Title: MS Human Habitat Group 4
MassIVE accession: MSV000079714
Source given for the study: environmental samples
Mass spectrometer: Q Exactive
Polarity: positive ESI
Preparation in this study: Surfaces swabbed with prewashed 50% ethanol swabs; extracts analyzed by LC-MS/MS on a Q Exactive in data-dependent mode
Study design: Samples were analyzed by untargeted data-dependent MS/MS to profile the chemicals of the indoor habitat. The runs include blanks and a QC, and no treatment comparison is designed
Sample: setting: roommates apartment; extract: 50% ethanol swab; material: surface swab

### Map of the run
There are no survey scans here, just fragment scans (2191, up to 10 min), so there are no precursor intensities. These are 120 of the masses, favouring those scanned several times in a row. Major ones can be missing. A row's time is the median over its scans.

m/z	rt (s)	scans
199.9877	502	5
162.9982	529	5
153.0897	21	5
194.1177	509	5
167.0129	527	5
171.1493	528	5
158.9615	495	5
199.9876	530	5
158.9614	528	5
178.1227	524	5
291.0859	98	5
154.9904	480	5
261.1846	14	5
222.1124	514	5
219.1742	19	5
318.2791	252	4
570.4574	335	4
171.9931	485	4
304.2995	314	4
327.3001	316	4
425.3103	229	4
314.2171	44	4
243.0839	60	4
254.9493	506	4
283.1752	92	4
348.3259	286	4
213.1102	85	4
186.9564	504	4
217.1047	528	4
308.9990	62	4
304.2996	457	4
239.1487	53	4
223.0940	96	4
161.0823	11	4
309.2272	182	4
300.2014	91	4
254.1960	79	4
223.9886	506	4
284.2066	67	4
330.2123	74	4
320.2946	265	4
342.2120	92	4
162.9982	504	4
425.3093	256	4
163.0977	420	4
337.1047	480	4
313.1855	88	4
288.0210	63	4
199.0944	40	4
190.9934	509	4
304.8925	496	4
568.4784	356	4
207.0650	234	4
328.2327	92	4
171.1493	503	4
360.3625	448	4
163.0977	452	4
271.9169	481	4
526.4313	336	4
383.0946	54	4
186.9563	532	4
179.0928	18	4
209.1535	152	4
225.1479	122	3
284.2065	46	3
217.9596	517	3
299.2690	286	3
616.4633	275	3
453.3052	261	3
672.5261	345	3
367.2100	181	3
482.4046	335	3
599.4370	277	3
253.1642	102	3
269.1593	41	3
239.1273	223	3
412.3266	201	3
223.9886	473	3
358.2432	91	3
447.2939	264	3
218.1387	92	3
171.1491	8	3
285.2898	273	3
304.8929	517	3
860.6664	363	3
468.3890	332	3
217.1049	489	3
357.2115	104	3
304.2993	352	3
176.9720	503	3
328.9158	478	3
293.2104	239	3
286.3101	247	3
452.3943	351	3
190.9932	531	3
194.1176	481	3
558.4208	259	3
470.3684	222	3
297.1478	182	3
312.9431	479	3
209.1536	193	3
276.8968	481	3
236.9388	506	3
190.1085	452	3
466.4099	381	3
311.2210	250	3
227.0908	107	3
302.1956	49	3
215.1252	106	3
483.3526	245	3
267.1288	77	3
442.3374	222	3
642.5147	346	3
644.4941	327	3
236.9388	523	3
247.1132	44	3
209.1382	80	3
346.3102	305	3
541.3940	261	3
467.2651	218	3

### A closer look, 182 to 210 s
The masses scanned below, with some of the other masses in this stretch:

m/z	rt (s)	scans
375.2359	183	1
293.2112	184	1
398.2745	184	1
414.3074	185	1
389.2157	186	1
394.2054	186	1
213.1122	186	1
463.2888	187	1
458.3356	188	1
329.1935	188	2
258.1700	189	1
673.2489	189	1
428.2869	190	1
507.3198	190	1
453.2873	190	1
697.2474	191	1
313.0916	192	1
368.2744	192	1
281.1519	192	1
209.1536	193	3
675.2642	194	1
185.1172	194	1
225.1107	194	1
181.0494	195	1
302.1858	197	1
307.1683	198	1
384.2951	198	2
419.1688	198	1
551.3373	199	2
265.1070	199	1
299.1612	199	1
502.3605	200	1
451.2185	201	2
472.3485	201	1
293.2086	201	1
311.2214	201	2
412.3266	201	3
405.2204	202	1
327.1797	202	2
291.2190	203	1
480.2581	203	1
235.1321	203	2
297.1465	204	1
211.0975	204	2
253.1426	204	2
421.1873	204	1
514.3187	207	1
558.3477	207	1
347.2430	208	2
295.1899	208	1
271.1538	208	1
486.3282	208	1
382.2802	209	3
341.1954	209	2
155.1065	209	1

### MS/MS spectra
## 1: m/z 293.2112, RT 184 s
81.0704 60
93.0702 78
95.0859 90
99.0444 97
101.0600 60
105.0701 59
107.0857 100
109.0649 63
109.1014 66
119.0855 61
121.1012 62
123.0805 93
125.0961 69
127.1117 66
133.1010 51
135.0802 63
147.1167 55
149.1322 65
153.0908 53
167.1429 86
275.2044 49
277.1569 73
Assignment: The ion is C18H29O3+. Estimated probability 1.00.
Assigned peaks:
  m/z 81.0704 C6H9+
  m/z 93.0702 C7H9+
  m/z 95.0859 C7H11+ (loss of C11H18O3)
  m/z 99.0444 C5H7O2+ (loss of C13H22O)
  m/z 101.0600 C5H9O2+ (loss of C13H20O)
  m/z 105.0701 C8H9+ (loss of C10H20O3)
  m/z 107.0857 C8H11+ (loss of C10H18O3)
  m/z 109.0649 C7H9O+ (loss of C11H20O2)
  m/z 109.1014 C8H13+ (loss of C10H16O3)
  m/z 119.0855 C9H11+ (loss of C9H18O3)
  m/z 121.1012 C9H13+ (loss of C9H16O3)
  m/z 123.0805 C8H11O+ (loss of C10H18O2)
  m/z 125.0961 C8H13O+ (loss of C10H16O2)
  m/z 127.1117 C8H15O+ (loss of C10H14O2)
  m/z 135.0802 C9H11O+ (loss of C9H18O2)
  m/z 147.1167 C11H15+ (loss of C7H14O3)
  m/z 149.1322 C11H17+ (loss of C7H12O3)
  m/z 153.0908 C9H13O2+ (loss of C9H16O)
  m/z 167.1429 C11H19O+ (loss of C7H10O2)

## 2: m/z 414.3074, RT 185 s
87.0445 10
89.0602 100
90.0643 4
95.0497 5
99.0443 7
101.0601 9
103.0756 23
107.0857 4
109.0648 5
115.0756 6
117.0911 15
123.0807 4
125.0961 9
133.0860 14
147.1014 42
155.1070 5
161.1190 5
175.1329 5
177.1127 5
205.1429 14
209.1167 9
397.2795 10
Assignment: Ion C19H44NO8+, likely [M+NH4]+ of C19H40O8; structure open. Estimated probability 0.88.
Assigned peaks:
  m/z 87.0445 C4H7O2+
  m/z 89.0602 C4H9O2+
  m/z 95.0497 C6H7O+
  m/z 99.0443 C5H7O2+
  m/z 101.0601 C5H9O2+
  m/z 103.0756 C5H11O2+
  m/z 107.0857 C8H11+
  m/z 109.0648 C7H9O+
  m/z 115.0756 C6H11O2+
  m/z 117.0911 C6H13O2+
  m/z 123.0807 C8H11O+
  m/z 125.0961 C8H13O+
  m/z 147.1014 C7H15O3+
  m/z 155.1070 C9H15O2+
  m/z 175.1329 C9H19O3+
  m/z 177.1127 C8H17O4+
  m/z 205.1429 C10H21O4+
  m/z 209.1167 C12H17O3+
  m/z 397.2795 C19H41O8+ (loss of NH3)

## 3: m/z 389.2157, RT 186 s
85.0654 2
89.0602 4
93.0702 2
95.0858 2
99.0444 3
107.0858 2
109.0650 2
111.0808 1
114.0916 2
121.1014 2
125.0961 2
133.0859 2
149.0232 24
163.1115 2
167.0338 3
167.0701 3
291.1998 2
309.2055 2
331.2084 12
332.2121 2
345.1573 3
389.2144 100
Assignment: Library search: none. No formula scored well. Fragments with one fitting formula: 121.1014 C9H13+, 114.0916 C6H12NO+, 111.0808 C7H11O+, 109.0650 C7H9O+, 107.0858 C8H11+, 99.0444 C5H7O2+, 95.0858 C7H11+, 93.0702 C7H9+, 89.0602 C4H9O2+, 85.0654 C5H9O+.

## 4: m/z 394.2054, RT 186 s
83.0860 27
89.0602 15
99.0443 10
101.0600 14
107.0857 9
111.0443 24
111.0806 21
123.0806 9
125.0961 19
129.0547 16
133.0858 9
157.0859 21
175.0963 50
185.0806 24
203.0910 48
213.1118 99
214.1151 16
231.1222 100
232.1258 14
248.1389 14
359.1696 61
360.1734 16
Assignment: Ion C17H32NO9+, likely [M+NH4]+ of C17H28O9; structure open. Estimated probability 0.98.
Assigned peaks:
  m/z 83.0860 C6H11+
  m/z 89.0602 C4H9O2+
  m/z 99.0443 C5H7O2+
  m/z 101.0600 C5H9O2+
  m/z 107.0857 C8H11+
  m/z 111.0443 C6H7O2+
  m/z 111.0806 C7H11O+
  m/z 123.0806 C8H11O+
  m/z 125.0961 C8H13O+
  m/z 129.0547 C6H9O3+
  m/z 157.0859 C8H13O3+
  m/z 175.0963 C8H15O4+
  m/z 185.0806 C9H13O4+
  m/z 203.0910 C9H15O5+ (loss of C8H17NO4)
  m/z 213.1118 C11H17O4+ (loss of C6H15NO5)
  m/z 231.1222 C11H19O5+ (loss of C6H13NO4)
  m/z 359.1696 C17H27O8+ (loss of H2O + NH3)

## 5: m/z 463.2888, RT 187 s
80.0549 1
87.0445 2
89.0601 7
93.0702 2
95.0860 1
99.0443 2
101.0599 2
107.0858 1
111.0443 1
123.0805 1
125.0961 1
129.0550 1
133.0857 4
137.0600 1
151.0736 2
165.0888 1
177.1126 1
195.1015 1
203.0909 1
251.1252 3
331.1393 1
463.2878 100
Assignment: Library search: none. No formula scored well. Fragments with one fitting formula: 129.0550 C6H9O3+, 111.0443 C6H7O2+, 107.0858 C8H11+, 101.0599 C5H9O2+, 99.0443 C5H7O2+, 95.0860 C7H11+, 93.0702 C7H9+, 89.0601 C4H9O2+, 87.0445 C4H7O2+.

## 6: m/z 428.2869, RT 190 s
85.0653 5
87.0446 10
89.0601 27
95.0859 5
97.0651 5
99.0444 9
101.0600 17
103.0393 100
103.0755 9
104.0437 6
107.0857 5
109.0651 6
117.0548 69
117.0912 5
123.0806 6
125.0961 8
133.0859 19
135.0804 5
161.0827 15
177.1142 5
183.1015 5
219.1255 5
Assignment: Ion C19H42NO9+, likely [M+NH4]+ of C19H38O9; structure open. Estimated probability 0.90.
Assigned peaks:
  m/z 85.0653 C5H9O+
  m/z 87.0446 C4H7O2+
  m/z 89.0601 C4H9O2+
  m/z 95.0859 C7H11+
  m/z 97.0651 C6H9O+
  m/z 99.0444 C5H7O2+
  m/z 101.0600 C5H9O2+
  m/z 103.0393 C4H7O3+
  m/z 103.0755 C5H11O2+
  m/z 107.0857 C8H11+
  m/z 109.0651 C7H9O+
  m/z 117.0548 C5H9O3+
  m/z 117.0912 C6H13O2+
  m/z 123.0806 C8H11O+
  m/z 125.0961 C8H13O+
  m/z 135.0804 C9H11O+
  m/z 183.1015 C10H15O3+

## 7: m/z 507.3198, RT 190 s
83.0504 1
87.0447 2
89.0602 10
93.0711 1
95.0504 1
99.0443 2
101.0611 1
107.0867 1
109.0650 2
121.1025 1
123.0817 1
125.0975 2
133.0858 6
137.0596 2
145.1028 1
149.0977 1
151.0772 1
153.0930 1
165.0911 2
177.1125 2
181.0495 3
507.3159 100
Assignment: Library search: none. No formula scored well. Fragments with one fitting formula: 109.0650 C7H9O+, 99.0443 C5H7O2+, 89.0602 C4H9O2+, 87.0447 C4H7O2+.

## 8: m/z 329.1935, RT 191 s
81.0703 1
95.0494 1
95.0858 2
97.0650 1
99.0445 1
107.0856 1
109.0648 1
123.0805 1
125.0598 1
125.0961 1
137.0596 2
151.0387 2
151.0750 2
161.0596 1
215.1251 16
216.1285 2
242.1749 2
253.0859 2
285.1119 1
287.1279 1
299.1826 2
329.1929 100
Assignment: Tentative composition C13H25N6O4+. This spectrum alone may not be enough to confirm it. Estimated probability 0.60.
Assigned peaks:
  m/z 81.0703 C6H9+
  m/z 95.0494 C6H7O+
  m/z 95.0858 C7H11+
  m/z 97.0650 C6H9O+
  m/z 99.0445 C5H7O2+
  m/z 107.0856 C8H11+
  m/z 109.0648 C7H9O+
  m/z 123.0805 C8H11O+
  m/z 125.0598 C7H9O2+
  m/z 125.0961 C8H13O+
  m/z 137.0596 C8H9O2+ (loss of C5H16N6O2)
  m/z 151.0387 C8H7O3+ (loss of C5H18N6O)
  m/z 151.0750 C9H11O2+ (loss of C4H14N6O2)
  m/z 215.1251 C7H15N6O2+ (loss of C6H10O2)
  m/z 299.1826 C12H23N6O3+ (loss of CH2O)
  m/z 329.1929 C13H25N6O4+ precursor
Structure candidates for C13H24N6O4 [M+H]+, most likely first:
  0.35 H-Gly-Pro-Arg-OH, NCC(=O)N1CCCC1C(=O)NC(CCCN=C(N)N)C(=O)O
  0.65 something else

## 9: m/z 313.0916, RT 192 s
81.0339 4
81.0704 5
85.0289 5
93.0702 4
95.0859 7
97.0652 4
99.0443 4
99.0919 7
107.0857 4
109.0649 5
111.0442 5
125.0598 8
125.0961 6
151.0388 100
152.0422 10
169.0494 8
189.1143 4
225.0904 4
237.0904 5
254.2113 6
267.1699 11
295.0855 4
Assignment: The ion is C14H17O8+. Estimated probability 0.98.
Assigned peaks:
  m/z 81.0339 C5H5O+
  m/z 81.0704 C6H9+
  m/z 85.0289 C4H5O2+
  m/z 95.0859 C7H11+
  m/z 107.0857 C8H11+
  m/z 109.0649 C7H9O+
  m/z 111.0442 C6H7O2+
  m/z 125.0598 C7H9O2+ (loss of C7H8O6)
  m/z 125.0961 C8H13O+ (loss of C6H4O7)
  m/z 151.0388 C8H7O3+ (loss of C6H10O5)
  m/z 169.0494 C8H9O4+ (loss of C6H8O4)

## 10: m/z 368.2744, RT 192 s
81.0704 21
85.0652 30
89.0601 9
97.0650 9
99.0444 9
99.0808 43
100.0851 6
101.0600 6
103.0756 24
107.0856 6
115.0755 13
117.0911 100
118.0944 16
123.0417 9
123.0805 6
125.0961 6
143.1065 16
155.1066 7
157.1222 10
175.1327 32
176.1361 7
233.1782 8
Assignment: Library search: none. No formula scored well. Fragments with one fitting formula: 117.0911 C6H13O2+, 115.0755 C6H11O2+, 107.0856 C8H11+, 103.0756 C5H11O2+, 101.0600 C5H9O2+, 99.0808 C6H11O+, 99.0444 C5H7O2+, 97.0650 C6H9O+, 89.0601 C4H9O2+, 85.0652 C5H9O+, 81.0704 C6H9+.

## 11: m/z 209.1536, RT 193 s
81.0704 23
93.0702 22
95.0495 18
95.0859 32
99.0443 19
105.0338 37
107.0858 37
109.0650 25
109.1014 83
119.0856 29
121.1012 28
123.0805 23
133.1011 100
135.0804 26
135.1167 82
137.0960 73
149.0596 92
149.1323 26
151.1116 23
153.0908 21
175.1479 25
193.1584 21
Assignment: The ion is C13H21O2+. Estimated probability 0.99.
Assigned peaks:
  m/z 81.0704 C6H9+ (loss of C7H12O2)
  m/z 93.0702 C7H9+ (loss of C6H12O2)
  m/z 95.0495 C6H7O+ (loss of C7H14O)
  m/z 95.0859 C7H11+ (loss of C6H10O2)
  m/z 99.0443 C5H7O2+ (loss of C8H14)
  m/z 105.0338 C7H5O+
  m/z 107.0858 C8H11+ (loss of C5H10O2)
  m/z 109.0650 C7H9O+ (loss of C6H12O)
  m/z 109.1014 C8H13+ (loss of C5H8O2)
  m/z 119.0856 C9H11+ (loss of C4H10O2)
  m/z 121.1012 C9H13+ (loss of C4H8O2)
  m/z 123.0805 C8H11O+ (loss of C5H10O)
  m/z 135.0804 C9H11O+ (loss of C4H10O)
  m/z 135.1167 C10H15+ (loss of C3H6O2)
  m/z 137.0960 C9H13O+ (loss of C4H8O)
  m/z 149.1323 C11H17+ (loss of C2H4O2)
  m/z 151.1116 C10H15O+ (loss of C3H6O)
  m/z 153.0908 C9H13O2+ (loss of C4H8)

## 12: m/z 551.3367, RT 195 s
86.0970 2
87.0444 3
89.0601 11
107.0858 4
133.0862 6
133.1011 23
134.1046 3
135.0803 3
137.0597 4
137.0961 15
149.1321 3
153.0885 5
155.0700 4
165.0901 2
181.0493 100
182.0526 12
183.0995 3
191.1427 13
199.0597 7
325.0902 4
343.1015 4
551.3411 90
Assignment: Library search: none. No formula scored well. Fragments with one fitting formula: 89.0601 C4H9O2+.

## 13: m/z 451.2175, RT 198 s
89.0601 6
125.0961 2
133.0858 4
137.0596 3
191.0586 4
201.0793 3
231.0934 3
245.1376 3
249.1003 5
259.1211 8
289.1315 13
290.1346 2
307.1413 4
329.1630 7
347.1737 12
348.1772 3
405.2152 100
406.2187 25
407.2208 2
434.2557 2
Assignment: Tentative composition C20H35O11+. This spectrum alone may not be enough to confirm it.

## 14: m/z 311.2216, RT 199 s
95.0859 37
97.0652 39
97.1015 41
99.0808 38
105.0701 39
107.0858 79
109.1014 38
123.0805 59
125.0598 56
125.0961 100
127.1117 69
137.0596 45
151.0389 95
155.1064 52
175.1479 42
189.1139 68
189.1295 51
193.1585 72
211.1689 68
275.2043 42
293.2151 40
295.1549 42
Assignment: The ion is C18H31O4+. Estimated probability 0.99.
Assigned peaks:
  m/z 95.0859 C7H11+
  m/z 97.0652 C6H9O+
  m/z 97.1015 C7H13+
  m/z 99.0808 C6H11O+
  m/z 105.0701 C8H9+
  m/z 107.0858 C8H11+
  m/z 109.1014 C8H13+
  m/z 123.0805 C8H11O+ (loss of C10H20O3)
  m/z 125.0598 C7H9O2+ (loss of C11H22O2)
  m/z 125.0961 C8H13O+ (loss of C10H18O3)
  m/z 127.1117 C8H15O+ (loss of C10H16O3)
  m/z 137.0596 C8H9O2+ (loss of C10H22O2)
  m/z 151.0389 C8H7O3+
  m/z 155.1064 C9H15O2+ (loss of C9H16O2)
  m/z 175.1479 C13H19+ (loss of C5H12O4)
  m/z 193.1585 C13H21O+ (loss of C5H10O3)
  m/z 211.1689 C13H23O2+ (loss of C5H8O2)

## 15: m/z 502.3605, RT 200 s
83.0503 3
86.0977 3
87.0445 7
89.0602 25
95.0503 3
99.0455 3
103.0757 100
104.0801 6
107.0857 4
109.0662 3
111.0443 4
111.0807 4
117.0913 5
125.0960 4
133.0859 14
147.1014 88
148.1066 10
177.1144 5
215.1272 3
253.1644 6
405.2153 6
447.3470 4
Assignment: Ion C23H52NO10+, likely [M+NH4]+ of C23H48O10; structure open. Estimated probability 0.92.
Assigned peaks:
  m/z 87.0445 C4H7O2+
  m/z 89.0602 C4H9O2+
  m/z 103.0757 C5H11O2+
  m/z 111.0443 C6H7O2+
  m/z 117.0913 C6H13O2+
  m/z 125.0960 C8H13O+
  m/z 147.1014 C7H15O3+
  m/z 253.1644 C11H25O6+
Structure candidates for C23H48O10 [M+NH4]+, most likely first:
  0.53 CCCCOCCOCCOCCOCCOCCOCCOCCOCCOCCOC
  0.47 something else

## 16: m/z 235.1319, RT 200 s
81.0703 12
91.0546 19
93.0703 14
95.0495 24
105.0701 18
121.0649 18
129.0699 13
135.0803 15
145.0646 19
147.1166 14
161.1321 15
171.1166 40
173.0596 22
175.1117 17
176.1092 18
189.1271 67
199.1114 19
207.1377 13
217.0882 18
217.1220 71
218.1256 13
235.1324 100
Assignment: The ion is C14H19O3+. Estimated probability 1.00.
Assigned peaks:
  m/z 81.0703 C6H9+ (loss of C8H10O3)
  m/z 91.0546 C7H7+ (loss of C7H12O3)
  m/z 93.0703 C7H9+ (loss of C7H10O3)
  m/z 95.0495 C6H7O+ (loss of C8H12O2)
  m/z 105.0701 C8H9+ (loss of C6H10O3)
  m/z 121.0649 C8H9O+ (loss of C6H10O2)
  m/z 129.0699 C10H9+ (loss of C4H10O3)
  m/z 135.0803 C9H11O+ (loss of C5H8O2)
  m/z 145.0646 C10H9O+ (loss of C4H10O2)
  m/z 147.1166 C11H15+ (loss of C3H4O3)
  m/z 161.1321 C12H17+ (loss of C2H2O3)
  m/z 171.1166 C13H15+ (loss of CH2O2 + H2O)
  m/z 173.0596 C11H9O2+
  m/z 175.1117 C12H15O+ (loss of C2H4O2)
  m/z 189.1271 C13H17O+ (loss of CH2O2)
  m/z 199.1114 C14H15O+ (loss of 2 H2O)
  m/z 207.1377 C13H19O2+ (loss of CO)
  m/z 217.1220 C14H17O2+ (loss of H2O)
  m/z 235.1324 C14H19O3+ precursor

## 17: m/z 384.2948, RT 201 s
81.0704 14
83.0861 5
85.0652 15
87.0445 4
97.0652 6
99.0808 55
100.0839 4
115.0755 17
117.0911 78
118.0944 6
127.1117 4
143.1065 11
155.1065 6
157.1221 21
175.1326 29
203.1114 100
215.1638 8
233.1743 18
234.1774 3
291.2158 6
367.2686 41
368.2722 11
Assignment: Tentative composition C18H42NO7+. Estimated probability 0.60.
Assigned peaks:
  m/z 81.0704 C6H9+
  m/z 83.0861 C6H11+
  m/z 85.0652 C5H9O+
  m/z 87.0445 C4H7O2+
  m/z 97.0652 C6H9O+
  m/z 99.0808 C6H11O+
  m/z 115.0755 C6H11O2+
  m/z 117.0911 C6H13O2+
  m/z 143.1065 C8H15O2+
  m/z 155.1065 C9H15O2+
  m/z 157.1221 C9H17O2+
  m/z 175.1326 C9H19O3+
  m/z 291.2158 C15H31O5+
  m/z 367.2686 C18H39O7+ (loss of NH3)

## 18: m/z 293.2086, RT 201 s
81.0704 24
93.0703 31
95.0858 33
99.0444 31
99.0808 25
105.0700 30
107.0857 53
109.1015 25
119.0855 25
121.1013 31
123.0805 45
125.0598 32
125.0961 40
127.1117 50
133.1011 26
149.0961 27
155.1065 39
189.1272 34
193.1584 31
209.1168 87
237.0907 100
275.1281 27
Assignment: The ion is C18H29O3+. Estimated probability 0.99.
Assigned peaks:
  m/z 81.0704 C6H9+
  m/z 93.0703 C7H9+
  m/z 95.0858 C7H11+ (loss of C11H18O3)
  m/z 99.0444 C5H7O2+ (loss of C13H22O)
  m/z 99.0808 C6H11O+ (loss of C12H18O2)
  m/z 105.0700 C8H9+ (loss of C10H20O3)
  m/z 107.0857 C8H11+ (loss of C10H18O3)
  m/z 109.1015 C8H13+ (loss of C10H16O3)
  m/z 119.0855 C9H11+ (loss of C9H18O3)
  m/z 121.1013 C9H13+ (loss of C9H16O3)
  m/z 123.0805 C8H11O+ (loss of C10H18O2)
  m/z 125.0598 C7H9O2+ (loss of C11H20O)
  m/z 125.0961 C8H13O+ (loss of C10H16O2)
  m/z 127.1117 C8H15O+ (loss of C10H14O2)
  m/z 149.0961 C10H13O+ (loss of C8H16O2)
  m/z 155.1065 C9H15O2+ (loss of C9H14O)
  m/z 189.1272 C13H17O+ (loss of C5H12O2)
  m/z 193.1584 C13H21O+ (loss of C5H8O2)
  m/z 209.1168 C12H17O3+ (loss of C6H12)

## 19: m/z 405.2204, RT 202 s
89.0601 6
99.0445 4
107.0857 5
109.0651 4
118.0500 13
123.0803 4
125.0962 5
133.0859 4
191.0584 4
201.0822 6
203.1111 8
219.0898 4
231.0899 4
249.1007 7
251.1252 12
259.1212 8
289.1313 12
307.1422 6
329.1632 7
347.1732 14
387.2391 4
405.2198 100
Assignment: Possibly a dimer of the ion at 203.1111. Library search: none. No formula scored well. Fragments with one fitting formula: 125.0962 C8H13O+, 118.0500 C4H8NO3+, 109.0651 C7H9O+, 107.0857 C8H11+, 99.0445 C5H7O2+, 89.0601 C4H9O2+.

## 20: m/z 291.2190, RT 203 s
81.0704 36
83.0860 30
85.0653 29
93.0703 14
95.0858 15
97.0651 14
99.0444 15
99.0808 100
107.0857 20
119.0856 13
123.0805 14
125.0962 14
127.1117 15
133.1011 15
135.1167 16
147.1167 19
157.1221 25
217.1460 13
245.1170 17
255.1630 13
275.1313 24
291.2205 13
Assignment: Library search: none. No formula scored well. Fragments with one fitting formula: 99.0808 C6H11O+, 85.0653 C5H9O+, 83.0860 C6H11+, 81.0704 C6H9+.

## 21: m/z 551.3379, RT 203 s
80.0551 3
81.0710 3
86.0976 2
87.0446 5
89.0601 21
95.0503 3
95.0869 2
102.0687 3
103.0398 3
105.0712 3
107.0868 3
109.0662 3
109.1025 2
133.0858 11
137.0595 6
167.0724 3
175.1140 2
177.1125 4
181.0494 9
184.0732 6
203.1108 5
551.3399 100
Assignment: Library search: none. No formula scored well. Fragments with one fitting formula: 103.0398 C4H7O3+, 89.0601 C4H9O2+, 87.0446 C4H7O2+.

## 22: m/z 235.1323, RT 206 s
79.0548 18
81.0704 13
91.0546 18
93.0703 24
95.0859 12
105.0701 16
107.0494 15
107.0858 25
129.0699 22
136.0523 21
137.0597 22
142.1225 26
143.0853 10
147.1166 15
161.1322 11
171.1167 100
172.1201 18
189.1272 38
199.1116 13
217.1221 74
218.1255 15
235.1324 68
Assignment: The ion is C14H19O3+. Estimated probability 1.00.
Assigned peaks:
  m/z 79.0548 C6H7+ (loss of C8H12O3)
  m/z 81.0704 C6H9+ (loss of C8H10O3)
  m/z 91.0546 C7H7+ (loss of C7H12O3)
  m/z 93.0703 C7H9+ (loss of C7H10O3)
  m/z 95.0859 C7H11+ (loss of C7H8O3)
  m/z 105.0701 C8H9+ (loss of C6H10O3)
  m/z 107.0494 C7H7O+ (loss of C7H12O2)
  m/z 107.0858 C8H11+ (loss of C6H8O3)
  m/z 129.0699 C10H9+ (loss of C4H10O3)
  m/z 136.0523 C8H8O2+•
  m/z 137.0597 C8H9O2+ (loss of C6H10O)
  m/z 143.0853 C11H11+ (loss of C3H8O3)
  m/z 147.1166 C11H15+ (loss of C3H4O3)
  m/z 161.1322 C12H17+ (loss of C2H2O3)
  m/z 171.1167 C13H15+ (loss of CH2O2 + H2O)
  m/z 189.1272 C13H17O+ (loss of CH2O2)
  m/z 199.1116 C14H15O+ (loss of 2 H2O)
  m/z 217.1221 C14H17O2+ (loss of H2O)
  m/z 235.1324 C14H19O3+ precursor

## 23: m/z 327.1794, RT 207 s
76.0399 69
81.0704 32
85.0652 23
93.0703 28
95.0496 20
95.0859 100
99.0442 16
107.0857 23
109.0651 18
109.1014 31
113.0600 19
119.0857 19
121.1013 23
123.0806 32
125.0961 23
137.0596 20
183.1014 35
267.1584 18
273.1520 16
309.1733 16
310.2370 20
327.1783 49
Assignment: Tentative composition C17H27O6+. Estimated probability 0.82.
Assigned peaks:
  m/z 81.0704 C6H9+
  m/z 85.0652 C5H9O+
  m/z 93.0703 C7H9+
  m/z 95.0496 C6H7O+
  m/z 95.0859 C7H11+
  m/z 99.0442 C5H7O2+
  m/z 107.0857 C8H11+
  m/z 109.0651 C7H9O+
  m/z 109.1014 C8H13+
  m/z 113.0600 C6H9O2+
  m/z 119.0857 C9H11+
  m/z 121.1013 C9H13+
  m/z 123.0806 C8H11O+
  m/z 125.0961 C8H13O+
  m/z 137.0596 C8H9O2+ (loss of C9H18O4)
  m/z 183.1014 C10H15O3+ (loss of C7H12O3)
  m/z 267.1584 C15H23O4+ (loss of C2H4O2)
  m/z 327.1783 C17H27O6+ precursor

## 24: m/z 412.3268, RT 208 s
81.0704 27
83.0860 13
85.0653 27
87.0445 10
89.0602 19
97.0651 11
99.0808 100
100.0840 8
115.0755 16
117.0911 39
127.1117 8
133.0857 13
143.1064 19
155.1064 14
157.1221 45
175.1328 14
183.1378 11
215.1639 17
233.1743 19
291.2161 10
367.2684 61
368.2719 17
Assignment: Ion C20H46NO7+, likely [M+NH4]+ of C20H42O7; structure open. Estimated probability 0.85.
Assigned peaks:
  m/z 81.0704 C6H9+
  m/z 83.0860 C6H11+
  m/z 85.0653 C5H9O+
  m/z 87.0445 C4H7O2+
  m/z 89.0602 C4H9O2+
  m/z 97.0651 C6H9O+
  m/z 99.0808 C6H11O+
  m/z 115.0755 C6H11O2+
  m/z 117.0911 C6H13O2+
  m/z 127.1117 C8H15O+
  m/z 143.1064 C8H15O2+
  m/z 155.1064 C9H15O2+
  m/z 157.1221 C9H17O2+
  m/z 175.1328 C9H19O3+
  m/z 183.1378 C11H19O2+
  m/z 215.1639 C12H23O3+
  m/z 367.2684 C18H39O7+ (loss of C2H7N)

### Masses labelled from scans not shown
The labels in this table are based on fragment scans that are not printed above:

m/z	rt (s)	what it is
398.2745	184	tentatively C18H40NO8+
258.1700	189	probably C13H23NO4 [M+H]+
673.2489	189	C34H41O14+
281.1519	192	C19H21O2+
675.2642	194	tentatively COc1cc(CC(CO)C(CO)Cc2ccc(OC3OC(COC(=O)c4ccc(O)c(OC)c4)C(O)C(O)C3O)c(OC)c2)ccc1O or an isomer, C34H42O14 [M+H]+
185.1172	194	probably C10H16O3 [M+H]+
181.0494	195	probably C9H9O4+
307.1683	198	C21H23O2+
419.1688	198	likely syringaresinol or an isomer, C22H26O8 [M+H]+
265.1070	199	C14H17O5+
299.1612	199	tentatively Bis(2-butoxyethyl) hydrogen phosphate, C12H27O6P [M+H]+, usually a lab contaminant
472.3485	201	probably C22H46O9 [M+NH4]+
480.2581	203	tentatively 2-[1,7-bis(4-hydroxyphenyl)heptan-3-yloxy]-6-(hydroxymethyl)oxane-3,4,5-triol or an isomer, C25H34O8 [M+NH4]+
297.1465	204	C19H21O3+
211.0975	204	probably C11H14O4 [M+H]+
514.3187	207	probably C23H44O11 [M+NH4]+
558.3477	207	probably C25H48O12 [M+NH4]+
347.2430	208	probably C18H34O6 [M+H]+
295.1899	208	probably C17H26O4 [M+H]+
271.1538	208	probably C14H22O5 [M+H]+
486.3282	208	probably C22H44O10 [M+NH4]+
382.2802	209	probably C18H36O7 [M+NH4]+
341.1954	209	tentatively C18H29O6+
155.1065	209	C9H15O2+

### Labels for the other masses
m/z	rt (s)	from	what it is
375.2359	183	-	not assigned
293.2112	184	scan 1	C18H29O3+
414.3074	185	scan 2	probably C19H40O8 [M+NH4]+
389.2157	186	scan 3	not assigned
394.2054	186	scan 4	probably C17H28O9 [M+NH4]+
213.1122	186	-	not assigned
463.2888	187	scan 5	not assigned
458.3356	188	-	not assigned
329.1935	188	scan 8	tentatively C13H25N6O4+
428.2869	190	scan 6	probably C19H38O9 [M+NH4]+
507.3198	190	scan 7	not assigned
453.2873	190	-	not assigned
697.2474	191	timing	probably [M+Na]+ of the molecule that gives 675.2642 (C34H42O14)
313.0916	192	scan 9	C14H17O8+
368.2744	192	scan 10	not assigned
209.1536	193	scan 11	C13H21O2+
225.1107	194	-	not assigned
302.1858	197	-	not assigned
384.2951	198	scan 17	tentatively C18H42NO7+
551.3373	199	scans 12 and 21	not assigned
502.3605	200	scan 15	probably C23H48O10 [M+NH4]+
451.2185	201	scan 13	tentatively C20H35O11+
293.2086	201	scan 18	C18H29O3+
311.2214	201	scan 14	C18H31O4+
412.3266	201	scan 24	probably C20H42O7 [M+NH4]+
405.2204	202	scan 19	not assigned
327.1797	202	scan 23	tentatively C17H27O6+
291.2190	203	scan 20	not assigned
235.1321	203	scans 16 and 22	C14H19O3+
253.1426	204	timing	probably [M+H-H2O]+ of the molecule that gives 271.1538 (C14H22O5)
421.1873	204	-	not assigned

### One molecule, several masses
- At 194 s, 2 masses probably come from one molecule, tentatively COc1cc(CC(CO)C(CO)Cc2ccc(OC3OC(COC(=O)c4ccc(O)c(OC)c4)C(O)C(O)C3O)c(OC)c2)ccc1O or an isomer (C34H42O14): 675.2642 [M+H]+ and 697.2474 [M+Na]+.
- At 208 s, 2 masses probably come from one molecule, C14H22O5: 271.1538 [M+H]+ and 253.1426 [M+H-H2O]+.